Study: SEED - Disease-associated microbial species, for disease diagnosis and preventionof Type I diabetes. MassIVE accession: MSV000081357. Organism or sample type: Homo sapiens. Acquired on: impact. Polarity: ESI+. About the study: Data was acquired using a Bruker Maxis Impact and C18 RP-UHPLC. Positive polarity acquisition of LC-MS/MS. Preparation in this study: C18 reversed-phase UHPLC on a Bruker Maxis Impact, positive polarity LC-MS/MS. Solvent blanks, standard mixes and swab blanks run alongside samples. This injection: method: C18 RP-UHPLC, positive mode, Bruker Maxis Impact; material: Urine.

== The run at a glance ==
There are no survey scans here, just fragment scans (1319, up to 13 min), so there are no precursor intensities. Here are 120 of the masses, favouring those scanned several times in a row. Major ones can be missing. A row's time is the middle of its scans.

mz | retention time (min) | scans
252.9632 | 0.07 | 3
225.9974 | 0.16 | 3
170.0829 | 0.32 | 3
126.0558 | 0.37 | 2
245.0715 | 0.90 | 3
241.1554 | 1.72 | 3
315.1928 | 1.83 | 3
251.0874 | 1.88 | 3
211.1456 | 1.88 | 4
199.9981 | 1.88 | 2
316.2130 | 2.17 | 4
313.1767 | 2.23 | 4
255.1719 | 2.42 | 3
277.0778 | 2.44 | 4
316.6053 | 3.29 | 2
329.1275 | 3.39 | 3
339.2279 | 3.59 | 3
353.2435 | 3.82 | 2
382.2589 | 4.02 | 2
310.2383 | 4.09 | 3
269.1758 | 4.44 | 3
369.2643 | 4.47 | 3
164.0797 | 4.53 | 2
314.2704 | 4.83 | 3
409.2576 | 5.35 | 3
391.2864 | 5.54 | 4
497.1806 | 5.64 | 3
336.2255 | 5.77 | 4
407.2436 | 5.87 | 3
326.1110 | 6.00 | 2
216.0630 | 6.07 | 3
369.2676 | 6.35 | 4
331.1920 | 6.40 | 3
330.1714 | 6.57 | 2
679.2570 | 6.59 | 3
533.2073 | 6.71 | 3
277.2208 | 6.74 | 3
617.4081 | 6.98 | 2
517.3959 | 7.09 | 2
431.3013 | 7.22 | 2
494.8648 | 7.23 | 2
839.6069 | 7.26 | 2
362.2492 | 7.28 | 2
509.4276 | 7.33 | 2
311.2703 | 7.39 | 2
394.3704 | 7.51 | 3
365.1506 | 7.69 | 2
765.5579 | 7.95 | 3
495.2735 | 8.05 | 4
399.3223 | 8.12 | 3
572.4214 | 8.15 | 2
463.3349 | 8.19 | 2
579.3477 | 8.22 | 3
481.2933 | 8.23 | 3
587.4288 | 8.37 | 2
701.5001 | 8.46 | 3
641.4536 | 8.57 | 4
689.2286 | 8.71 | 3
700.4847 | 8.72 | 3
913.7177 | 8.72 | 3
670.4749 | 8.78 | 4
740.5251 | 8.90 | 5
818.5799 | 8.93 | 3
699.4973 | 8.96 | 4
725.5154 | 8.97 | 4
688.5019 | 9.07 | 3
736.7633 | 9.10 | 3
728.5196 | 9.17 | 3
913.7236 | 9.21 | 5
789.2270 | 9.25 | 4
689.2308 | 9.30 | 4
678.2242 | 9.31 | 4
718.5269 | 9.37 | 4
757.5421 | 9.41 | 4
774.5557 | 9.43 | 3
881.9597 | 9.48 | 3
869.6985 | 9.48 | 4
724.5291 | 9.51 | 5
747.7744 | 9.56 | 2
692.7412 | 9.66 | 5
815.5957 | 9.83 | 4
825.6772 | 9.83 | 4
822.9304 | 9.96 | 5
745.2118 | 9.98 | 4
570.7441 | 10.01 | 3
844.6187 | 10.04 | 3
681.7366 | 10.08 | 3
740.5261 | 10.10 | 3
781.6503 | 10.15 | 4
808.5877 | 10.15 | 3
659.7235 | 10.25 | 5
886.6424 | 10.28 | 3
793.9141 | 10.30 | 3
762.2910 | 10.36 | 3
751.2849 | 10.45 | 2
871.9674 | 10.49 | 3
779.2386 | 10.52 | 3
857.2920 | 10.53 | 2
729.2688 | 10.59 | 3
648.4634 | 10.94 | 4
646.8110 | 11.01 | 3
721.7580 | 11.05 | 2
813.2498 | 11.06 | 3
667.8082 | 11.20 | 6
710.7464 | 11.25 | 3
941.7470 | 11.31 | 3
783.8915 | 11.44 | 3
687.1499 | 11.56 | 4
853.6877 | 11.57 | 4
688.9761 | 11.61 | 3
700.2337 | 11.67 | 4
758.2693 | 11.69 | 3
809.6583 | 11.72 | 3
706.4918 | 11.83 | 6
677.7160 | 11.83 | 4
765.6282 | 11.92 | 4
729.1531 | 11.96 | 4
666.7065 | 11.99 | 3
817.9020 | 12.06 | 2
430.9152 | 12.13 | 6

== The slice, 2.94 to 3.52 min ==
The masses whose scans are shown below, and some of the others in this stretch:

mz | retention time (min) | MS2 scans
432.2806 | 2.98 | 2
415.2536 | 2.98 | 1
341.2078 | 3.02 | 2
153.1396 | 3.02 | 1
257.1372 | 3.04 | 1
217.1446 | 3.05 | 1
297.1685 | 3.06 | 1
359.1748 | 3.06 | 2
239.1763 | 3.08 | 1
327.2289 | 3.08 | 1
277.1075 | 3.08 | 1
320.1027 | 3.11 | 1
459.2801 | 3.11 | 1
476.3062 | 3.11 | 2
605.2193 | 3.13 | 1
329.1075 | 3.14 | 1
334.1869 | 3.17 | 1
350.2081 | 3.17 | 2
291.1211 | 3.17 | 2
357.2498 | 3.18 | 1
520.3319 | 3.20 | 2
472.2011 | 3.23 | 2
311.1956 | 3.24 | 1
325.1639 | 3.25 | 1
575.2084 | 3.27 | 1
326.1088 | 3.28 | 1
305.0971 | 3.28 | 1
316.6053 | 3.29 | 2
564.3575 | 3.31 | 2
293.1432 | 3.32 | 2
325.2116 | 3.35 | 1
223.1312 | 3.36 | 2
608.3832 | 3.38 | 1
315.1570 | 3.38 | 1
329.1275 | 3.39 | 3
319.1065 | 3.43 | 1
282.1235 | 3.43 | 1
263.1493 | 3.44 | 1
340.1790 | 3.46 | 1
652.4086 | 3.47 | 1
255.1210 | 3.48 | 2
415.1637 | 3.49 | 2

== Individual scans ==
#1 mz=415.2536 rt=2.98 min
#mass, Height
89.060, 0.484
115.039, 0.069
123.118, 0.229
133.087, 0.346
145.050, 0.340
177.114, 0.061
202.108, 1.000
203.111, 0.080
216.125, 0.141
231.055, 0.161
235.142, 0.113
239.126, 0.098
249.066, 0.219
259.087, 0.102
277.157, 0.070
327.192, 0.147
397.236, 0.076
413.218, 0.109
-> Ion formula probably C18H39O10+. Much of the strong signal is not assigned to this ion.

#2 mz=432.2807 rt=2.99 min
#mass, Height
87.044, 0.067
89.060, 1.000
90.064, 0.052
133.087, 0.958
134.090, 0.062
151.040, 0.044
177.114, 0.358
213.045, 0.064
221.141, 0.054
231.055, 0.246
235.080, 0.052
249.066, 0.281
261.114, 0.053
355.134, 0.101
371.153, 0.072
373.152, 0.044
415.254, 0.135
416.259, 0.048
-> [M+NH4]+ of C18H38O10, probably Nonaethylene glycol, OCCOCCOCCOCCOCCOCCOCCOCCOCCO. Estimated probability 0.86. Class: Organooxygen compounds.
Candidates for C18H38O10 [M+NH4]+, with the chance of each: Nonaethylene glycol, OCCOCCOCCOCCOCCOCCOCCOCCOCCO (0.86); other (0.14)
Fragment ions: 87.044 C4H7O2+; 89.060 C4H9O2+ (*CCOCCO); 133.087 C6H13O3+ (*CCOCCOCCO); 151.040 C8H7O3+; 177.114 C8H17O4+ (*CCOCCOCCOCCO); 221.141 C10H21O5+ (*CCOCCOCCOCCOCCO); 235.080 C9H15O7+; 415.254 C18H39O10+ (loss of NH3)

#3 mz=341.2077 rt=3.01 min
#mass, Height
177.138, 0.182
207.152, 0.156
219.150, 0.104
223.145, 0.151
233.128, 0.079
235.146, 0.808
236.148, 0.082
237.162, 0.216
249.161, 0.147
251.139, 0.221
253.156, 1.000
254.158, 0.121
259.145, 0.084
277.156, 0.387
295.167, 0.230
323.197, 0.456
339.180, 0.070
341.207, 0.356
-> Ion formula probably C17H29N2O5+. Estimated probability 0.79.
Fragment ions: 177.138 C11H17N2+; 207.152 C12H19N2O+; 219.150 C13H19N2O+; 223.145 C12H19N2O2+; 235.146 C13H19N2O2+; 237.162 C13H21N2O2+; 249.161 C14H21N2O2+ (loss of C3H8O3); 251.139 C13H19N2O3+ (loss of C4H10O2); 253.156 C13H21N2O3+ (loss of C4H8O2); 259.145 C15H19N2O2+; 277.156 C15H21N2O3+; 295.167 C15H23N2O4+ (loss of C2H6O); 323.197 C17H27N2O4+ (loss of H2O); 341.207 C17H29N2O5+ precursor

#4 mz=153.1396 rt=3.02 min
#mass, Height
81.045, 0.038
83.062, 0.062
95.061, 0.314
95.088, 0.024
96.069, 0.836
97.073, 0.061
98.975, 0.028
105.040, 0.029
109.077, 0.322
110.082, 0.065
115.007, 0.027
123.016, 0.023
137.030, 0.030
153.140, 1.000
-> Ion formula C9H17N2+; adduct and structure open. Estimated probability 1.00.
Fragment ions: 81.045 C4H5N2+ (loss of C5H12); 83.062 C4H7N2+ (loss of C5H10); 95.061 C5H7N2+ (loss of C4H10); 109.077 C6H9N2+ (loss of C3H8); 153.140 C9H17N2+ precursor

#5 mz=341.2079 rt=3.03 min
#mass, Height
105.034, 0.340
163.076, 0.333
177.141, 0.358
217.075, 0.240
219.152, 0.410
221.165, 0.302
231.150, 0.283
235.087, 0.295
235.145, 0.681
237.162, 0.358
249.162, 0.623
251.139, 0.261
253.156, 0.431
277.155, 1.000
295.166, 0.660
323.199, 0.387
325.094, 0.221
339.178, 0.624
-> Neutral losses: H2O to 323.199, C2H6O to 295.166. Ranked ion formulas (unconfirmed): C17H29N2O5+, score 0.63; C15H34O6P+, score 0.37. If right, neutral C17H28N2O5, [M+H]+. If C17H29N2O5+: assigned ions: 323.199 C17H27N2O4+, 295.166 C15H23N2O4+, 277.155 C15H21N2O3+, 253.156 C13H21N2O3+, 251.139 C13H19N2O3+, 249.162 C14H21N2O2+, 237.162 C13H21N2O2+, 235.145 C13H19N2O2+, 231.150 C14H19N2O+, 221.165 C13H21N2O+, 219.152 C13H19N2O+, 177.141 C11H17N2+, 163.076 C10H11O2+, 105.034 C7H5O+.

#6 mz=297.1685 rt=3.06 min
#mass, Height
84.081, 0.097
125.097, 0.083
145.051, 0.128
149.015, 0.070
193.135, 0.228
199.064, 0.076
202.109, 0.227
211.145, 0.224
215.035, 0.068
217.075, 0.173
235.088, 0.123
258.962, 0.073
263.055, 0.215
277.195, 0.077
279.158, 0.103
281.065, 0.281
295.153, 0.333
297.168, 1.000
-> Neutral losses: H2O to 279.158. By mass alone: 84.081 C5H10N+. Often a marker: 84.081 (lysine or pipecolate immonium); isomers are possible.

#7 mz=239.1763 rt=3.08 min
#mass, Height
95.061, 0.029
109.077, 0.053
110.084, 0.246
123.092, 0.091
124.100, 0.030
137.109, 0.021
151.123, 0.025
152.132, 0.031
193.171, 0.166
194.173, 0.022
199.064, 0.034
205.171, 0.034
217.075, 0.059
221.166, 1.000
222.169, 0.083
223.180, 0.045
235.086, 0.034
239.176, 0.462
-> C13H23N2O2+; most likely C13H22N2O2 as [M+H]+. No structure assigned. Estimated probability 0.96.
Fragment ions: 109.077 C6H9N2+; 123.092 C7H11N2+; 193.171 C12H21N2+ (loss of CH2O2); 221.166 C13H21N2O+ (loss of H2O); 239.176 C13H23N2O2+ precursor

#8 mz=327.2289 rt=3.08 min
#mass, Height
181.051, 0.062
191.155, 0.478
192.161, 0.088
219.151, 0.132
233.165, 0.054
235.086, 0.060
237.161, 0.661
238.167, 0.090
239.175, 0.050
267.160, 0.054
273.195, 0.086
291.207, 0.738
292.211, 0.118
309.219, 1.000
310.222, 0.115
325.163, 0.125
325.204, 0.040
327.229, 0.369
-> C17H31N2O4+; most likely C17H30N2O4 as [M+H]+. No structure assigned. Estimated probability 0.88.
Fragment ions: 191.155 C12H19N2+; 233.165 C14H21N2O+; 237.161 C13H21N2O2+ (loss of C4H10O2); 239.175 C13H23N2O2+ (loss of C4H8O2); 267.160 C15H23O4+ (loss of C2H8N2); 273.195 C17H25N2O+ (loss of 3 H2O); 291.207 C17H27N2O2+ (loss of 2 H2O); 309.219 C17H29N2O3+ (loss of H2O); 327.229 C17H31N2O4+ precursor

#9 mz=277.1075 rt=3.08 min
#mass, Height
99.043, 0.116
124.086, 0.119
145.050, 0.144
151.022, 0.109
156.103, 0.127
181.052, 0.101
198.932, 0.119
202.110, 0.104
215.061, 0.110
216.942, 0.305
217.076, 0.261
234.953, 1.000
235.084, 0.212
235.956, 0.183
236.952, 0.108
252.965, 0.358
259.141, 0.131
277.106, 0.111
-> Ion formula probably C15H17O5+. A better scan would help confirm this. Much of the strong signal is not assigned to this ion.

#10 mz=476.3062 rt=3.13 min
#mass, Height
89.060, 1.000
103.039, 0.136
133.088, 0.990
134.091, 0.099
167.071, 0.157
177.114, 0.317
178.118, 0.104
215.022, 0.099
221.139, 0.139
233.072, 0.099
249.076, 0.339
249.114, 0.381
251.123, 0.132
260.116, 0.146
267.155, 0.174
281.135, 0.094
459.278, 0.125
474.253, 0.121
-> [M+NH4]+ of C20H42O11, probably decaethylene glycol, OCCOCCOCCOCCOCCOCCOCCOCCOCCOCCO. Estimated probability 0.83. Class: Organooxygen compounds.
Candidates for C20H42O11 [M+NH4]+, with the chance of each: decaethylene glycol, OCCOCCOCCOCCOCCOCCOCCOCCOCCOCCO (0.83); COC(COCCOCCOCCOCCOCCOCCOCCOCCO)OC (0.05); other (0.12)
Fragment ions: 89.060 C4H9O2+ (*CCOCCO); 103.039 C4H7O3+; 133.088 C6H13O3+ (*CCOCCOCCO); 167.071 C9H11O3+; 177.114 C8H17O4+ (*CCOCCOCCOCCO); 221.139 C10H21O5+ (*CCOCCOCCOCCOCCO); 249.114 C14H17O4+; 260.116 C11H18NO6+; 459.278 C20H43O11+ (loss of NH3)

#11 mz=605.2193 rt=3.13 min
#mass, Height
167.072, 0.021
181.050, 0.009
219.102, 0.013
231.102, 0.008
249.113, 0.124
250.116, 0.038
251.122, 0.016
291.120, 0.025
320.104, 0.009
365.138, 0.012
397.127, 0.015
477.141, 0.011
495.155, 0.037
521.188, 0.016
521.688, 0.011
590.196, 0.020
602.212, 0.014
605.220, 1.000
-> Tentatively COc1cc(C2c3c(cc(OC)c(OC)c3O)CC(CO)C2COC2OC(CO)C(O)C(O)C2O)cc(OC)c1O or a related isomer (C28H38O13, [M+Na]+). Estimated probability 0.52.
Fragment ions: 167.072 C9H11O3+; 181.050 C9H9O4+; 219.102 C13H15O3+; 231.102 C14H15O3+; 397.127 C20H22NaO7+; 495.155 C23H27O12+; 605.220 C28H38NaO13+ precursor

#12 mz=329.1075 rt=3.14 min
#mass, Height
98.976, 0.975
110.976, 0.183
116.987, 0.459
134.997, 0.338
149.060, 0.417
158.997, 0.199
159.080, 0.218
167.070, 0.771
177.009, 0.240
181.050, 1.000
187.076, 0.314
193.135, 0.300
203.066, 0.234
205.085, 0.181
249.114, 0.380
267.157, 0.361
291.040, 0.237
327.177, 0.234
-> Ranked ion formulas (unconfirmed): C16H17N4O2S+, score 0.40.

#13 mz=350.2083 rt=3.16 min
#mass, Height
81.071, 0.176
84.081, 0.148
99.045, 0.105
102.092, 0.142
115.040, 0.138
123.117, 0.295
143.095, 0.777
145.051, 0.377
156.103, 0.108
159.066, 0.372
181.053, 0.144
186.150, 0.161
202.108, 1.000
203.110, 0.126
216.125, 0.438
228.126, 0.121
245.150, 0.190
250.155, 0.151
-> By mass alone: 84.081 C5H10N+, 81.071 C6H9+. Ranked ion formulas (unconfirmed): C16H33NO5P+, score 0.35; C18H28N3O4+, score 0.18.

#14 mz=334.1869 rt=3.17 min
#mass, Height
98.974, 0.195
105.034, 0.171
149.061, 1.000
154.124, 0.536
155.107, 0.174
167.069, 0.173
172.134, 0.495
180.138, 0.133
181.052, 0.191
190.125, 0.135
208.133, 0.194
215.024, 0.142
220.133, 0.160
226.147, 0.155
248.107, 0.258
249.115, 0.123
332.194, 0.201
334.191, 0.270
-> Neutral losses: C6H10O5 to 172.134, C6H12O6 to 154.124. Ranked ion formulas (unconfirmed): C15H28NO7+, score 0.53. If C15H28NO7+: fragments: 226.147 C12H20NO3+, 220.133 C13H18NO2+, 208.133 C12H18NO2+, 190.125 C12H16NO+, 180.138 C11H18NO+, 172.134 C9H18NO2+, 167.069 C9H11O3+, 155.107 C9H15O2+, 154.124 C9H16NO+, 149.061 C9H9O2+, 105.034 C7H5O+.

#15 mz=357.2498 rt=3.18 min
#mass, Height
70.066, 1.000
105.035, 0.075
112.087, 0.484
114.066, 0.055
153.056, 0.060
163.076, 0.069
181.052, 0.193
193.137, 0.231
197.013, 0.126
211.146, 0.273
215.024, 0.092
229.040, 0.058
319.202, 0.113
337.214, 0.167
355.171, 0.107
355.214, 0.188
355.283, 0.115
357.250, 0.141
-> By mass alone: 70.066 C4H8N+. Often a marker: 70.066 (proline immonium); isomers are possible. Ranked ion formulas (unconfirmed): C17H33N4O4+, score 0.09.

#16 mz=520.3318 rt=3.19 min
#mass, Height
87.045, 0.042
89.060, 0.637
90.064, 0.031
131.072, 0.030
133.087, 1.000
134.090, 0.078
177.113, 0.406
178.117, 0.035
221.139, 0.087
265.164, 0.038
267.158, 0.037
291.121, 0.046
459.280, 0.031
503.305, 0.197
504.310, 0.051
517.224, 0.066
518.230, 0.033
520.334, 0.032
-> [M+NH4]+ of C22H46O12. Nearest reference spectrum undecaethylene glycol, OCCOCCOCCOCCOCCOCCOCCOCCOCCOCCOCCO; the fit is partial, so an isomer is as likely. (Organic oxygen compounds > Organooxygen compounds).
Fragment ions: 87.045 C4H7O2+; 89.060 C4H9O2+; 131.072 C6H11O3+; 133.087 C6H13O3+; 177.113 C8H17O4+; 221.139 C10H21O5+; 503.305 C22H47O12+ (loss of NH3); 520.334 C22H50NO12+ precursor

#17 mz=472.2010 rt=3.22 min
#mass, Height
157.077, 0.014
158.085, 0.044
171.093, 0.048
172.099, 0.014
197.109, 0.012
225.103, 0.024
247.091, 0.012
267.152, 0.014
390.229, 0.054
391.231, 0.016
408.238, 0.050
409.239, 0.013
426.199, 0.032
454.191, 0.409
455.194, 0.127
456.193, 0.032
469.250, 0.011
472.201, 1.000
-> Neutral losses: H2O to 454.191. Ranked ion formulas (unconfirmed): C22H36NO6P2+, score 0.25.

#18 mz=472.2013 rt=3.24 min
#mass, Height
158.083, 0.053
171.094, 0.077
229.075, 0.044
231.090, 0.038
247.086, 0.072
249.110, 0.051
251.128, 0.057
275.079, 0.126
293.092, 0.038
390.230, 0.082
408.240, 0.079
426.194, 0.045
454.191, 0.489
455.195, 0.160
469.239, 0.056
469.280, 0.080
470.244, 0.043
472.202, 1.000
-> Neutral losses: H2O to 454.191. Ranked ion formulas (unconfirmed): C25H31ClN3O4+, score 0.16.

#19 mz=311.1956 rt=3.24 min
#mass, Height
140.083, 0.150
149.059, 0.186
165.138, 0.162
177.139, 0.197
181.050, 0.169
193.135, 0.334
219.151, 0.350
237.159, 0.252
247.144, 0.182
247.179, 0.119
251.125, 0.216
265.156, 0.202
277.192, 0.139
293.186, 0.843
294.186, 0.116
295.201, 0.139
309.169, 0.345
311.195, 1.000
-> Ion formula probably C16H27N2O4+. A better scan would help confirm this. Estimated probability 0.81.
Fragment ions: 149.059 C9H9O2+; 165.138 C10H17N2+; 177.139 C11H17N2+; 181.050 C9H9O4+; 193.135 C11H17N2O+; 219.151 C13H19N2O+ (loss of C3H8O3); 237.159 C13H21N2O2+ (loss of C3H6O2); 247.144 C14H19N2O2+; 247.179 C15H23N2O+ (loss of CH2O2 + H2O); 251.125 C14H19O4+ (loss of C2H8N2); 265.156 C14H21N2O3+ (loss of C2H6O); 293.186 C16H25N2O3+ (loss of H2O); 311.195 C16H27N2O4+ precursor

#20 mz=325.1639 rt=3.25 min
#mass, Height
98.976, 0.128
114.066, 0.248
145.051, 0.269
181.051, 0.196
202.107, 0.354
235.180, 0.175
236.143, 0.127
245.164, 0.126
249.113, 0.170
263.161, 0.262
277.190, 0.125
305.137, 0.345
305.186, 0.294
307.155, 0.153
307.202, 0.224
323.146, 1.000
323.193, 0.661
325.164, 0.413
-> Ion formula probably C15H26NaO6+. This ion alone may not settle the call.

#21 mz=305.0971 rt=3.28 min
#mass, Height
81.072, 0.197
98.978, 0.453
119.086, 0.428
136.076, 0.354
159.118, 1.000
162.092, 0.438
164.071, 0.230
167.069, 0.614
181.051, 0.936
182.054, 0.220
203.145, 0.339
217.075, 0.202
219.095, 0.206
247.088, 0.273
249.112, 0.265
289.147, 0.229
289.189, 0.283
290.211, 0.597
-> Neutral losses: C3H2O3 to 219.095. Ranked ion formulas (unconfirmed): C15H17N2O3S+, score 0.12.

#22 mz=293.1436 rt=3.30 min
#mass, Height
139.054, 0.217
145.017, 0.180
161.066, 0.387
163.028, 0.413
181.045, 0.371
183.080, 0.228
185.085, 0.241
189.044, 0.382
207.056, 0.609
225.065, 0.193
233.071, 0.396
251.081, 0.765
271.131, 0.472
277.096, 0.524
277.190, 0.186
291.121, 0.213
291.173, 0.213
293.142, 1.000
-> Likely calcium adduct ion: CaC15H25O3+. Estimated probability 0.55.

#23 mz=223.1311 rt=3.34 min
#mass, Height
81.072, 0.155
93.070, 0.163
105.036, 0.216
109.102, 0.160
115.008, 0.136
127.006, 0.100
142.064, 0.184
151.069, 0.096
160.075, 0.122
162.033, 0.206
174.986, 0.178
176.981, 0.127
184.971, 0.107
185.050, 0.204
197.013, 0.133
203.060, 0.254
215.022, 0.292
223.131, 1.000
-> Ion formula probably C13H19O3+. A better scan would help confirm this. Much of the strong signal is not assigned to this ion.

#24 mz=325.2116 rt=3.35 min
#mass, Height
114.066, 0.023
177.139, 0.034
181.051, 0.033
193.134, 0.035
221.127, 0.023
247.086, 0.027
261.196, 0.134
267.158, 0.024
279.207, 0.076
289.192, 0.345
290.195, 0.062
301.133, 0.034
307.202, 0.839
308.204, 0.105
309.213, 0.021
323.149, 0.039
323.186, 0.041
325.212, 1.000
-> C17H29N2O4+; most likely C17H28N2O4 as [M+H]+. No structure assigned. Estimated probability 0.93.
Fragment ions: 177.139 C11H17N2+; 193.134 C11H17N2O+; 261.196 C16H25N2O+ (loss of CH2O2 + H2O); 279.207 C16H27N2O2+ (loss of CH2O2); 289.192 C17H25N2O2+ (loss of 2 H2O); 307.202 C17H27N2O3+ (loss of H2O); 325.212 C17H29N2O4+ precursor

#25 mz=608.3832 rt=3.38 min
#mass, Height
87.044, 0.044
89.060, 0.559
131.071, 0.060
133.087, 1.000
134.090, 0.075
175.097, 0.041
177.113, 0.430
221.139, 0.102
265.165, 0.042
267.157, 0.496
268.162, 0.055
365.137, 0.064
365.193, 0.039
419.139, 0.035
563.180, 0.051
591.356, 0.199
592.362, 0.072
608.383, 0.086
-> Formula C26H54O14, ion [M+NH4]+. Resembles HO-PEG13-OH (OCCOCCOCCOCCOCCOCCOCCOCCOCCOCCOCCOCCOCCO) but not peak for peak; possibly an isomer.
Fragment ions: 87.044 C4H7O2+; 89.060 C4H9O2+; 133.087 C6H13O3+; 177.113 C8H17O4+; 221.139 C10H21O5+; 265.165 C12H25O6+; 608.383 C26H58NO14+ precursor

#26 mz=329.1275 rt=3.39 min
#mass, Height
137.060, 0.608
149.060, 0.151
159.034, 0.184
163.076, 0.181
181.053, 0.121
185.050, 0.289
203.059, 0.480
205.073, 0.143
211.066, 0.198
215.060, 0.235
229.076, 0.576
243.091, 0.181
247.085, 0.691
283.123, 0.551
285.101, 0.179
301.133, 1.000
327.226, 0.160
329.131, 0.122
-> Likely metal adduct ion. A better scan would help confirm this. Estimated probability 0.74.

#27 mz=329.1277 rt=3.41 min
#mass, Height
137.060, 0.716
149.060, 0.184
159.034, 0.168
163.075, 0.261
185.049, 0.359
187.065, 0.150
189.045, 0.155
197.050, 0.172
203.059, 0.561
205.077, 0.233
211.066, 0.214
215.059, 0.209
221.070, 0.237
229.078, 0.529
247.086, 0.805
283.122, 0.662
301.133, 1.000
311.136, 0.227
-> Likely metal adduct ion. A better scan would help confirm this. Estimated probability 0.69.

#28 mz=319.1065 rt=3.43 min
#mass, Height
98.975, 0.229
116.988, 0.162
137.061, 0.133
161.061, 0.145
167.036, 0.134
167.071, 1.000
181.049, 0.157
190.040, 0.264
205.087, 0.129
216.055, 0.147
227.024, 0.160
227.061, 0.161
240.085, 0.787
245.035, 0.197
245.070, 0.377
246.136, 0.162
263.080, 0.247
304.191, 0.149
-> Ranked ion formulas (unconfirmed): C12H20N2O6P+, score 0.16.

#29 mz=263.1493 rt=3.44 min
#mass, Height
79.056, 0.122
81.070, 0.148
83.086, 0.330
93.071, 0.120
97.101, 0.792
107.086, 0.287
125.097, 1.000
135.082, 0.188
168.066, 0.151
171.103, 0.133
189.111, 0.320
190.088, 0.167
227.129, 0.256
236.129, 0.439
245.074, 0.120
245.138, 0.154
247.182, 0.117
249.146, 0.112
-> Tentatively the lipid MG 9:1;O2 (C12H22O6, [M+H]+). Estimated probability 0.58.
Fragment ions: 79.056 C6H7+; 81.070 C6H9+; 83.086 C6H11+; 93.071 C7H9+; 97.101 C7H13+; 107.086 C8H11+; 125.097 C8H13O+; 135.082 C9H11O+; 171.103 C9H15O3+ (loss of C3H8O3); 189.111 C9H17O4+ (loss of C3H6O2); 227.129 C12H19O4+ (loss of 2 H2O); 245.138 C12H21O5+ (loss of H2O)

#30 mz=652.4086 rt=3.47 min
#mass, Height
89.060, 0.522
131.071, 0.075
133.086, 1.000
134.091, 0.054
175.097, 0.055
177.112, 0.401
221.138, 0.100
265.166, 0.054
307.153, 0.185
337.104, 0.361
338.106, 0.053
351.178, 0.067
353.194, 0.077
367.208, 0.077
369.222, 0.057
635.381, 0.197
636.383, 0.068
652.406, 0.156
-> [M+NH4]+ of C28H58O15; best candidate, uncertain: HO-PEG14-OH, OCCOCCOCCOCCOCCOCCOCCOCCOCCOCCOCCOCCOCCOCCO. A better scan would help confirm this. Estimated probability 0.54.
Candidates for C28H58O15 [M+NH4]+, with the chance of each: HO-PEG14-OH, OCCOCCOCCOCCOCCOCCOCCOCCOCCOCCOCCOCCOCCOCCO (0.54); other (0.46)
Fragment ions: 89.060 C4H9O2+; 131.071 C6H11O3+; 133.086 C6H13O3+; 175.097 C8H15O4+; 177.112 C8H17O4+; 221.138 C10H21O5+; 265.166 C12H25O6+; 307.153 C17H23O5+; 635.381 C28H59O15+ (loss of NH3); 652.406 C28H62NO15+ precursor

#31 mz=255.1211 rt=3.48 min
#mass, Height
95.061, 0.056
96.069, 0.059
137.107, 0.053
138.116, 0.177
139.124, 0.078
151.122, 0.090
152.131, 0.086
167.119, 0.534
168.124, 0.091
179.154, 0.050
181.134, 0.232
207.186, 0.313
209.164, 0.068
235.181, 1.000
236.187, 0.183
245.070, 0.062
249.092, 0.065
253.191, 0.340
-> Ion formula probably C13H19O5+. A better scan would help confirm this. Much of the strong signal is not assigned to this ion.

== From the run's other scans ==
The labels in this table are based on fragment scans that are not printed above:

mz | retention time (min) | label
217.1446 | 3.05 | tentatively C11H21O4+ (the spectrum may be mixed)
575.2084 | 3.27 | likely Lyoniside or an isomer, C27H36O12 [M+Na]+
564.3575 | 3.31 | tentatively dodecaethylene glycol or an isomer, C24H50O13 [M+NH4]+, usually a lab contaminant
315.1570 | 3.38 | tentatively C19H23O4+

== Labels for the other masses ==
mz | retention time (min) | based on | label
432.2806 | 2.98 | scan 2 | likely Nonaethylene glycol, C18H38O10 [M+NH4]+, usually a lab contaminant
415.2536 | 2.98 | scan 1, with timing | probably [M+H]+ of the molecule that gives 432.2806 (likely Nonaethylene glycol), usually a lab contaminant
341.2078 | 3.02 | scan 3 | tentatively C17H29N2O5+
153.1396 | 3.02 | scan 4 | C9H17N2+
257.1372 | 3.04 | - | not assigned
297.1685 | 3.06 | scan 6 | not assigned
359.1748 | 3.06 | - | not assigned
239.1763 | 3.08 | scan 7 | probably C13H22N2O2 [M+H]+
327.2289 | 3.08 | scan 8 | probably C17H30N2O4 [M+H]+
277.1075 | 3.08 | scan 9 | tentatively C15H17O5+ (the spectrum may be mixed)
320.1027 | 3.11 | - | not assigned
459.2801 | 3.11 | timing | probably [M+H]+ of the molecule that gives 476.3062 (likely decaethylene glycol), usually a lab contaminant
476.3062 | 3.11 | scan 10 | likely decaethylene glycol, C20H42O11 [M+NH4]+, usually a lab contaminant
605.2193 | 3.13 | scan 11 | tentatively COc1cc(C2c3c(cc(OC)c(OC)c3O)CC(CO)C2COC2OC(CO)C(O)C(O)C2O)cc(OC)c1O or an isomer, C28H38O13 [M+Na]+
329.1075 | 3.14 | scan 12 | not assigned
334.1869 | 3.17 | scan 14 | not assigned
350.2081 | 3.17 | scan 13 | not assigned
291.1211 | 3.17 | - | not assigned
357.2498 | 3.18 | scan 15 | not assigned
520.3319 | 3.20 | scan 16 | tentatively undecaethylene glycol or an isomer, C22H46O12 [M+NH4]+, usually a lab contaminant
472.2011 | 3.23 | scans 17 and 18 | not assigned
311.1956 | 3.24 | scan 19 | tentatively C16H27N2O4+
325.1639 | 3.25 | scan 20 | tentatively C15H26NaO6+
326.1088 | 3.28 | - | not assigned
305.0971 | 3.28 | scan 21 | not assigned
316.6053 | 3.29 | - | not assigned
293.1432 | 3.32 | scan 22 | probably a calcium adduct ion
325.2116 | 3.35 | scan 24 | probably C17H28N2O4 [M+H]+
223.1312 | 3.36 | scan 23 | tentatively C13H19O3+ (the spectrum may be mixed)
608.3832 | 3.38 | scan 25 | tentatively HO-PEG13-OH or an isomer, C26H54O14 [M+NH4]+, usually a lab contaminant
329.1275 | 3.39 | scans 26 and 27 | probably a metal adduct ion
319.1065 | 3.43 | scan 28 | not assigned
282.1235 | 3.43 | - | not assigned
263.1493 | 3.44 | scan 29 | tentatively MG 9:1;O2, C12H22O6 [M+H]+
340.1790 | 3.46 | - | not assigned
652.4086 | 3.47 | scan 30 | tentatively HO-PEG14-OH, C28H58O15 [M+NH4]+, usually a lab contaminant
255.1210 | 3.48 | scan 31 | tentatively C13H19O5+ (the spectrum may be mixed)
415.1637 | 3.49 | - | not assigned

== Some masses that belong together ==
- At 2.98 min, 2 masses probably come from one molecule, likely Nonaethylene glycol (C18H38O10), usually a lab contaminant: 432.2806 [M+NH4]+ and 415.2536 [M+H]+.
- At 3.11 min, 2 masses probably come from one molecule, likely decaethylene glycol (C20H42O11), usually a lab contaminant: 476.3062 [M+NH4]+ and 459.2801 [M+H]+.